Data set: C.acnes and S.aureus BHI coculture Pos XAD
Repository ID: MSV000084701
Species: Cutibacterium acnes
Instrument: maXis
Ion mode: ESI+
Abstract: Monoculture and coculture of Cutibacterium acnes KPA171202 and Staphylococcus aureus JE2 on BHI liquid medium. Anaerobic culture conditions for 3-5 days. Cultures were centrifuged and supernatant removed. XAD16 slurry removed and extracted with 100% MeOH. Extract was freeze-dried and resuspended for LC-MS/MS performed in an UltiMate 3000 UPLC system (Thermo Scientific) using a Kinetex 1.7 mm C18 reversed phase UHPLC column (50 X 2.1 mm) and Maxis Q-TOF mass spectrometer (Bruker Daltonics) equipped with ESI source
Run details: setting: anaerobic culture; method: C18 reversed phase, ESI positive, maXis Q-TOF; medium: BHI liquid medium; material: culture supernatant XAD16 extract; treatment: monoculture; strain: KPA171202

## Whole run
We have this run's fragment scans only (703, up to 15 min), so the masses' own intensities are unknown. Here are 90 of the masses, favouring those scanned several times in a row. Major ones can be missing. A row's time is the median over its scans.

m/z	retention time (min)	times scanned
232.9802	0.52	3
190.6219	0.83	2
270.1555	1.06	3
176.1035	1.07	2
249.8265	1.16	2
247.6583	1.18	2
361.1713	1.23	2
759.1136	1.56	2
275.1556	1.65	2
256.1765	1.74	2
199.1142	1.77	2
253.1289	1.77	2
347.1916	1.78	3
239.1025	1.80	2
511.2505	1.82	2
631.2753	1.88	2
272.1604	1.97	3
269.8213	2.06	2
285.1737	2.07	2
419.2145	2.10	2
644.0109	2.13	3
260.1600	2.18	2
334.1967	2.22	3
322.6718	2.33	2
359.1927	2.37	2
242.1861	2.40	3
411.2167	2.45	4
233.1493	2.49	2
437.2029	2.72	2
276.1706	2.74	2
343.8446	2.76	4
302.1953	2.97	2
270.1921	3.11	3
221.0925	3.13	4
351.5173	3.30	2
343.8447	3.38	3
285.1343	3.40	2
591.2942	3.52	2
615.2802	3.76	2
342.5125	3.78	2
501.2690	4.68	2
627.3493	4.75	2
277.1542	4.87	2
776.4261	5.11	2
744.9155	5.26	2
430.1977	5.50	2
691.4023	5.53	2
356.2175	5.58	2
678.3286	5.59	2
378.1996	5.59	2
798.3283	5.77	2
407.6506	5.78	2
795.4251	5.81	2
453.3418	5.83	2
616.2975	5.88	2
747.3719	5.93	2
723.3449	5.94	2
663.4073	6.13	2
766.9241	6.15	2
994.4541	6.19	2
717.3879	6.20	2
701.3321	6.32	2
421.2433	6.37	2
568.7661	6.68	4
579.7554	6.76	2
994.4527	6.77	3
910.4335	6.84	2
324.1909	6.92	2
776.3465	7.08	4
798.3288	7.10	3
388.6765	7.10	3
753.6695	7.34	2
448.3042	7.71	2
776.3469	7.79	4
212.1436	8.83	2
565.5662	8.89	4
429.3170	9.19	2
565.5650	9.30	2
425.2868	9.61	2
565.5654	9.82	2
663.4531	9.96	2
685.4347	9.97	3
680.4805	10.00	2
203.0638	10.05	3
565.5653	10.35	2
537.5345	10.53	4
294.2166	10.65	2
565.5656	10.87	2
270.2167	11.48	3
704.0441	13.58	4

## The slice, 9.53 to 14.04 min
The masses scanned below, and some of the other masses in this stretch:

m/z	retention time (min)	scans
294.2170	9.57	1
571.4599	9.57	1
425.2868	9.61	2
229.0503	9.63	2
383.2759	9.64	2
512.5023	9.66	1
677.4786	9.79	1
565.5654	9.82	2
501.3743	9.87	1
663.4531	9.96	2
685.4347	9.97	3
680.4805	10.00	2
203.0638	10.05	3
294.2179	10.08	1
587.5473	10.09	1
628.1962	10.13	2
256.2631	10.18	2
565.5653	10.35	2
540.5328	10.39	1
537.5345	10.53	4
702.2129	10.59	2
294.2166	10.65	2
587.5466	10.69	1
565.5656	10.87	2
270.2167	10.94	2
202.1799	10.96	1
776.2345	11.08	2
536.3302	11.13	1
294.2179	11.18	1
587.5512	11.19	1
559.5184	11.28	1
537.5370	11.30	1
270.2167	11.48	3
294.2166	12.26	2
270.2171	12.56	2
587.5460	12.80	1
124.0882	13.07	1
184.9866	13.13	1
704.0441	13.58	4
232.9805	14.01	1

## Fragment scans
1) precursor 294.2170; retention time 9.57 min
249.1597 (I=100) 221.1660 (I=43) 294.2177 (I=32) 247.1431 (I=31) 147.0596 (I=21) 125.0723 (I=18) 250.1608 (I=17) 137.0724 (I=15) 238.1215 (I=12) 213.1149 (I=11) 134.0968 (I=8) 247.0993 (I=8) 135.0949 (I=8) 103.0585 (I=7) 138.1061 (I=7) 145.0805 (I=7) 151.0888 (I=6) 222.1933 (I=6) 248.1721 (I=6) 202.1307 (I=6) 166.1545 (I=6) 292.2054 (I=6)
Neutral losses: C2H7N to 249.1597. Small ions: 134.0968 C9H12N+.

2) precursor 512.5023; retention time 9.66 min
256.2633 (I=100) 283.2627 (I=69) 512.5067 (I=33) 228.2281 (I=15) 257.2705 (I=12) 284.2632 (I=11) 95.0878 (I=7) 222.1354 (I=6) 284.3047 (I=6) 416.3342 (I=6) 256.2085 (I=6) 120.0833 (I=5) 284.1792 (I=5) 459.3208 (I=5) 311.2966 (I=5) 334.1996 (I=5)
Composition C32H66NO3+; not identified further. A better scan would help confirm this.
Assigned peaks:
- 256.2633 C16H34NO+
- 283.2627 C18H35O2+
- 512.5067 precursor

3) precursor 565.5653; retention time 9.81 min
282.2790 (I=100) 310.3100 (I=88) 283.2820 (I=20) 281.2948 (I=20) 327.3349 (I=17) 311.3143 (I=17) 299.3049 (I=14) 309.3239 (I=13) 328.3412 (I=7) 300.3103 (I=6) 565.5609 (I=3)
Likely N-[2-(hexadecanoylamino)ethyl]octadecanamide, CCCCCCCCCCCCCCCCCC(=O)NCCNC(=O)CCCCCCCCCCCCCCC or a close isomer (C36H72N2O2, [M+H]+). Likely class: Fatty Acyls.
Assigned peaks:
- 281.2948 C18H37N2+
- 282.2790 C18H36NO+
- 299.3049 C18H39N2O+
- 309.3239 C20H41N2+
- 310.3100 C20H40NO+
- 327.3349 C20H43N2O+
- 565.5609 precursor

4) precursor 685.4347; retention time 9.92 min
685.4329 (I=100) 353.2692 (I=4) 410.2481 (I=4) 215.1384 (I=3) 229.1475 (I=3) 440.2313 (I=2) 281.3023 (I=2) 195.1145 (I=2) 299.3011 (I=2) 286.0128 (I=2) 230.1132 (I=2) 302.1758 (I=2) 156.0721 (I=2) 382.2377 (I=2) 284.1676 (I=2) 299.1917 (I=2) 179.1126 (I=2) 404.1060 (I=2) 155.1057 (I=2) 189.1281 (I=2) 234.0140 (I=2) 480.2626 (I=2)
Composition C42H63NaO4P+; not identified further. Another ion of the same compound would help confirm this.

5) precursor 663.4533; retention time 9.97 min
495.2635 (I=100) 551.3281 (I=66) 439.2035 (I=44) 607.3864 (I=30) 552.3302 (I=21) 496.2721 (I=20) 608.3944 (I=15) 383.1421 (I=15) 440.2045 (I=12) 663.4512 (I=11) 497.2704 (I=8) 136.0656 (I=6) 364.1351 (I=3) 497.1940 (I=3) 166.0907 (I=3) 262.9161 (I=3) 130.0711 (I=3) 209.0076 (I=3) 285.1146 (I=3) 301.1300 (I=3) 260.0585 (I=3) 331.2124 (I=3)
[M+H]+ of Tris(2,4-di-tert-butylphenyl)phosphate (C42H63O4P); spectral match. C(C)(C)(C)c1cc(C(C)(C)C)ccc1OP(=O)(Oc1ccc(C(C)(C)C)cc1C(C)(C)C)Oc1ccc(C(C)(C)C)cc1C(C)(C)C. Compound class: Organic phosphoric acids and derivatives.
Assigned peaks:
- 439.2035 C26H32O4P+
- 495.2635 C30H40O4P+
- 496.2721 C30H41O4P+•
- 551.3281 C34H48O4P+
- 607.3864 C38H56O4P+
- 608.3944 C38H57O4P+•
- 663.4512 precursor

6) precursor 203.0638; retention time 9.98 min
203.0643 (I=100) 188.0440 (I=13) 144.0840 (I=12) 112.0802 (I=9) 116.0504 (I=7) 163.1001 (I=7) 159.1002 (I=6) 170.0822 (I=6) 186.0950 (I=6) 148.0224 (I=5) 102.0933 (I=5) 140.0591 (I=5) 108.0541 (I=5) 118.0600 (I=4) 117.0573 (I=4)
Composition C11H11N2S+; not identified further. A better scan would help confirm this.

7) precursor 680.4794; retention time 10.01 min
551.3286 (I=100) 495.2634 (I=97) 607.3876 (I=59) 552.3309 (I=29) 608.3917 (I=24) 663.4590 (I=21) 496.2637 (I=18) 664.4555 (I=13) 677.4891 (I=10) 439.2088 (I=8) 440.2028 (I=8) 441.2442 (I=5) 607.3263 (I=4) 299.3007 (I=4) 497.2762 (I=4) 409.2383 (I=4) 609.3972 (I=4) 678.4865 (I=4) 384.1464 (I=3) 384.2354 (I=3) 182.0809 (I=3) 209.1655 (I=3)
Appears at about the same time as scan 5, and the two masses fit one molecule, C42H63O4P, as [M+H]+ there and [M+NH4]+ here. [M+NH4]+ of C42H63O4P, probably Tris(2,4-di-tert-butylphenyl)phosphate, CC(C)(C)c1ccc(OP(=O)(Oc2ccc(C(C)(C)C)cc2C(C)(C)C)Oc2ccc(C(C)(C)C)cc2C(C)(C)C)c(C(C)(C)C)c1. Likely class: Organic phosphoric acids and derivatives.
Assigned peaks:
- 495.2634 C30H40O4P+
- 551.3286 C34H48O4P+
- 607.3876 C38H56O4P+
- 664.4555 C42H65O4P+•
Chance of each structure for C42H63O4P [M+NH4]+:
- Tris(2,4-di-tert-butylphenyl)phosphate, CC(C)(C)c1ccc(OP(=O)(Oc2ccc(C(C)(C)C)cc2C(C)(C)C)Oc2ccc(C(C)(C)C)cc2C(C)(C)C)c(C(C)(C)C)c1 0.79
- none of these 0.21

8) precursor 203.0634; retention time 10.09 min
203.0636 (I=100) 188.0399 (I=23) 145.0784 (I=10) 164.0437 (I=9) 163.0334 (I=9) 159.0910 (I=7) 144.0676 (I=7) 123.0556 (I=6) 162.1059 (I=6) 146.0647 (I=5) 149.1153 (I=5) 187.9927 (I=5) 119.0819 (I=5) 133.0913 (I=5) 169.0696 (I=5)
Ion C11H11N2S+, likely [M+H]+ of C11H10N2S; structure open.

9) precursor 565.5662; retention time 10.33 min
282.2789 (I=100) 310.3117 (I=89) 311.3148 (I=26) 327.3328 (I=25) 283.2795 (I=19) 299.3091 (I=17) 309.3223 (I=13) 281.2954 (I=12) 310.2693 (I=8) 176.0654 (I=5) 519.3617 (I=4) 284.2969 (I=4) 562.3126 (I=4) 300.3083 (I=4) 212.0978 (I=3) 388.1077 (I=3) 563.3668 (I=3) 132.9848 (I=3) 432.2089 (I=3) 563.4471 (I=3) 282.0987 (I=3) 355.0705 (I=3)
Composition C36H73N2O2+; not identified further. A better scan would help confirm this.

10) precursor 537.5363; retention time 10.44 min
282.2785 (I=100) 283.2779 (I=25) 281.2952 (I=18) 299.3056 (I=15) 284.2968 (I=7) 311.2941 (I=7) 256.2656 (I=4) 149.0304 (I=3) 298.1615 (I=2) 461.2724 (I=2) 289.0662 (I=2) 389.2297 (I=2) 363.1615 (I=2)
Tentatively N-[2-(hexadecanoylamino)ethyl]hexadecanamide, CCCCCCCCCCCCCCCC(=O)NCCNC(=O)CCCCCCCCCCCCCCC or a related isomer (C34H68N2O2, [M+H]+). Likely class: Fatty Acyls.
Assigned peaks:
- 281.2952 C18H37N2+
- 282.2785 C18H36NO+
- 299.3056 C18H39N2O+
- 311.2941 C20H39O2+

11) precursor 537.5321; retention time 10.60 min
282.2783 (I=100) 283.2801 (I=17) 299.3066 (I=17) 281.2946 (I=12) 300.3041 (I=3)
Tentatively N-[2-(hexadecanoylamino)ethyl]hexadecanamide, CCCCCCCCCCCCCCCC(=O)NCCNC(=O)CCCCCCCCCCCCCCC or a related isomer (C34H68N2O2, [M+H]+). Likely class: Fatty Acyls.
Assigned peaks:
- 281.2946 C18H37N2+
- 282.2783 C18H36NO+
- 299.3066 C18H39N2O+

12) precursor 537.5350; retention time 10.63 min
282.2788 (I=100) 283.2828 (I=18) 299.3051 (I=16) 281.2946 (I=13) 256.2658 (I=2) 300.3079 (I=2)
Tentatively N-[2-(hexadecanoylamino)ethyl]hexadecanamide, CCCCCCCCCCCCCCCC(=O)NCCNC(=O)CCCCCCCCCCCCCCC or a related isomer (C34H68N2O2, [M+H]+). Likely class: Fatty Acyls.
Assigned peaks:
- 281.2946 C18H37N2+
- 282.2788 C18H36NO+
- 299.3051 C18H39N2O+

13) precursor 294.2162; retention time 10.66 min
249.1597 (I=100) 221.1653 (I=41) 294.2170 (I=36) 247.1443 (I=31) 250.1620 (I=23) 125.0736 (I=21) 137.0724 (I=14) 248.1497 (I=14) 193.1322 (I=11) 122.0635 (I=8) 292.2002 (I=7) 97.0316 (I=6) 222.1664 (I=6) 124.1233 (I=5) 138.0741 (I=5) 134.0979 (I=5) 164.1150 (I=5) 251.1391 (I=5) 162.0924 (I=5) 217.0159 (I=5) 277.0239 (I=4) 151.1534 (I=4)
Formula candidates: C16H28N3O2+ 0.16.

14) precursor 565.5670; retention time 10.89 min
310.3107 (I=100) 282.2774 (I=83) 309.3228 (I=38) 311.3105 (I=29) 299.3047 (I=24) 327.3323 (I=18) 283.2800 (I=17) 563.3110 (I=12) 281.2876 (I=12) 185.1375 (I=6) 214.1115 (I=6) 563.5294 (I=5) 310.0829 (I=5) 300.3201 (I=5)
Likely N-[2-(hexadecanoylamino)ethyl]octadecanamide, CCCCCCCCCCCCCCCCCC(=O)NCCNC(=O)CCCCCCCCCCCCCCC or a close isomer (C36H72N2O2, [M+H]+). Likely class: Fatty Acyls. A better scan would help confirm this.
Assigned peaks:
- 282.2774 C18H36NO+
- 299.3047 C18H39N2O+
- 310.3107 C20H40NO+

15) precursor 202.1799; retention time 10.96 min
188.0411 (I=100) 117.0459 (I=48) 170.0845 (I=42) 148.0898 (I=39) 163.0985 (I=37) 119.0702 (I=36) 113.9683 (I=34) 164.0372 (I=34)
Composition C11H24NO2+; not identified further. Much of the strong signal is not assigned to this ion.

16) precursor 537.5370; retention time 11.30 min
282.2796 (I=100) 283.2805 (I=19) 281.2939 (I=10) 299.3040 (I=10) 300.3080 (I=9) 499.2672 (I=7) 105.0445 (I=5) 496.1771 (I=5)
Tentatively N-[2-(hexadecanoylamino)ethyl]hexadecanamide, CCCCCCCCCCCCCCCC(=O)NCCNC(=O)CCCCCCCCCCCCCCC or a related isomer (C34H68N2O2, [M+H]+). Likely class: Fatty Acyls.
Assigned peaks:
- 281.2939 C18H37N2+
- 282.2796 C18H36NO+
- 299.3040 C18H39N2O+

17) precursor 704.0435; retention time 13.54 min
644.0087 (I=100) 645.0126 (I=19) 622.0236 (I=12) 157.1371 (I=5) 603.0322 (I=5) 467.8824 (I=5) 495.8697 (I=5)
Formula C19H21ClF3N3O20 ([M+H]+), rings plus double bonds: 9. No structure assigned.
Assigned peaks:
- 644.0087 C18H18ClF3NO19+

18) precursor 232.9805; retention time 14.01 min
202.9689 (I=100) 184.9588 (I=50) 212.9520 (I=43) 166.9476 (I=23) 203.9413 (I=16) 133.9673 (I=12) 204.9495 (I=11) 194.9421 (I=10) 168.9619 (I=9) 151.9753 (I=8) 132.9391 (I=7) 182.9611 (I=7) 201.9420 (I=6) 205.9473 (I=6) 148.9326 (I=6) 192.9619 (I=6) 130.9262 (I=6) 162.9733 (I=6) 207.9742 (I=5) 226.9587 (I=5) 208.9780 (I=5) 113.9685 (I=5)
Likely inorganic or metal-containing ion.

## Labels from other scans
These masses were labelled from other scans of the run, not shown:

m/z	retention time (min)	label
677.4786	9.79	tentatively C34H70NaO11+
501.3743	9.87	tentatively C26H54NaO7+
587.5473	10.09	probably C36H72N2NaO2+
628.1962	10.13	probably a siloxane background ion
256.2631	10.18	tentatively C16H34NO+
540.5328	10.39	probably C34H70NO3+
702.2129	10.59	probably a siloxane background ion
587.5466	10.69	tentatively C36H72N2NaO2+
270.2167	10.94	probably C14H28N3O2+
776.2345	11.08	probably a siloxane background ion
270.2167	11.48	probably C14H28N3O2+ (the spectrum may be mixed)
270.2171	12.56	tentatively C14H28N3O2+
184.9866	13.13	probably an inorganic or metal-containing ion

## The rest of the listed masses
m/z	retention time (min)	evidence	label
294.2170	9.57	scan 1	no label
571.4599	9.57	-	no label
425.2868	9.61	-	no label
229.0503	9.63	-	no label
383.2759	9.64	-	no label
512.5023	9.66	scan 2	probably C32H66NO3+
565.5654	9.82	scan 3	likely N-[2-(hexadecanoylamino)ethyl]octadecanamide or an isomer, C36H72N2O2 [M+H]+, usually a lab contaminant
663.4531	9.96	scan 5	putatively Tris(2,4-di-tert-butylphenyl)phosphate, C42H63O4P [M+H]+, usually a lab contaminant
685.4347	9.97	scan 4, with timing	probably [M+Na]+ of the molecule that gives 663.4531 (putatively Tris(2,4-di-tert-butylphenyl)phosphate), usually a lab contaminant
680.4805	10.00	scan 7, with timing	probably [M+NH4]+ of the molecule that gives 663.4531 (putatively Tris(2,4-di-tert-butylphenyl)phosphate), usually a lab contaminant
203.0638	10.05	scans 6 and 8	probably C11H10N2S [M+H]+
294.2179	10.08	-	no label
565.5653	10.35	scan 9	probably C36H73N2O2+
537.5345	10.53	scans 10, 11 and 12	tentatively N-[2-(hexadecanoylamino)ethyl]hexadecanamide or an isomer, C34H68N2O2 [M+H]+, usually a lab contaminant
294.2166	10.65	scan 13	no label
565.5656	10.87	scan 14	likely N-[2-(hexadecanoylamino)ethyl]octadecanamide or an isomer, C36H72N2O2 [M+H]+, usually a lab contaminant
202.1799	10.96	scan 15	probably C11H24NO2+ (the spectrum may be mixed)
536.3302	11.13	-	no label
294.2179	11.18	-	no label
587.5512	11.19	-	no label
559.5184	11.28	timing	probably [M+Na]+ of the molecule that gives 537.5370 (tentatively N-[2-(hexadecanoylamino)ethyl]hexadecanamide or an isomer), usually a lab contaminant
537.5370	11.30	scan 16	tentatively N-[2-(hexadecanoylamino)ethyl]hexadecanamide or an isomer, C34H68N2O2 [M+H]+, usually a lab contaminant
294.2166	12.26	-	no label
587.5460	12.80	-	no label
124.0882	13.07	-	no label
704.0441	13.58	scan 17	probably C19H21ClF3N3O20 [M+H]+
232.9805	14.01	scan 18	probably an inorganic or metal-containing ion

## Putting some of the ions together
- At 9.96 min, 3 masses probably come from one molecule, putatively Tris(2,4-di-tert-butylphenyl)phosphate (C42H63O4P), usually a lab contaminant: 663.4531 [M+H]+, 685.4347 [M+Na]+ and 680.4805 [M+NH4]+.
- At 11.30 min, 2 masses probably come from one molecule, tentatively N-[2-(hexadecanoylamino)ethyl]hexadecanamide or an isomer (C34H68N2O2), usually a lab contaminant: 537.5370 [M+H]+ and 559.5184 [M+Na]+.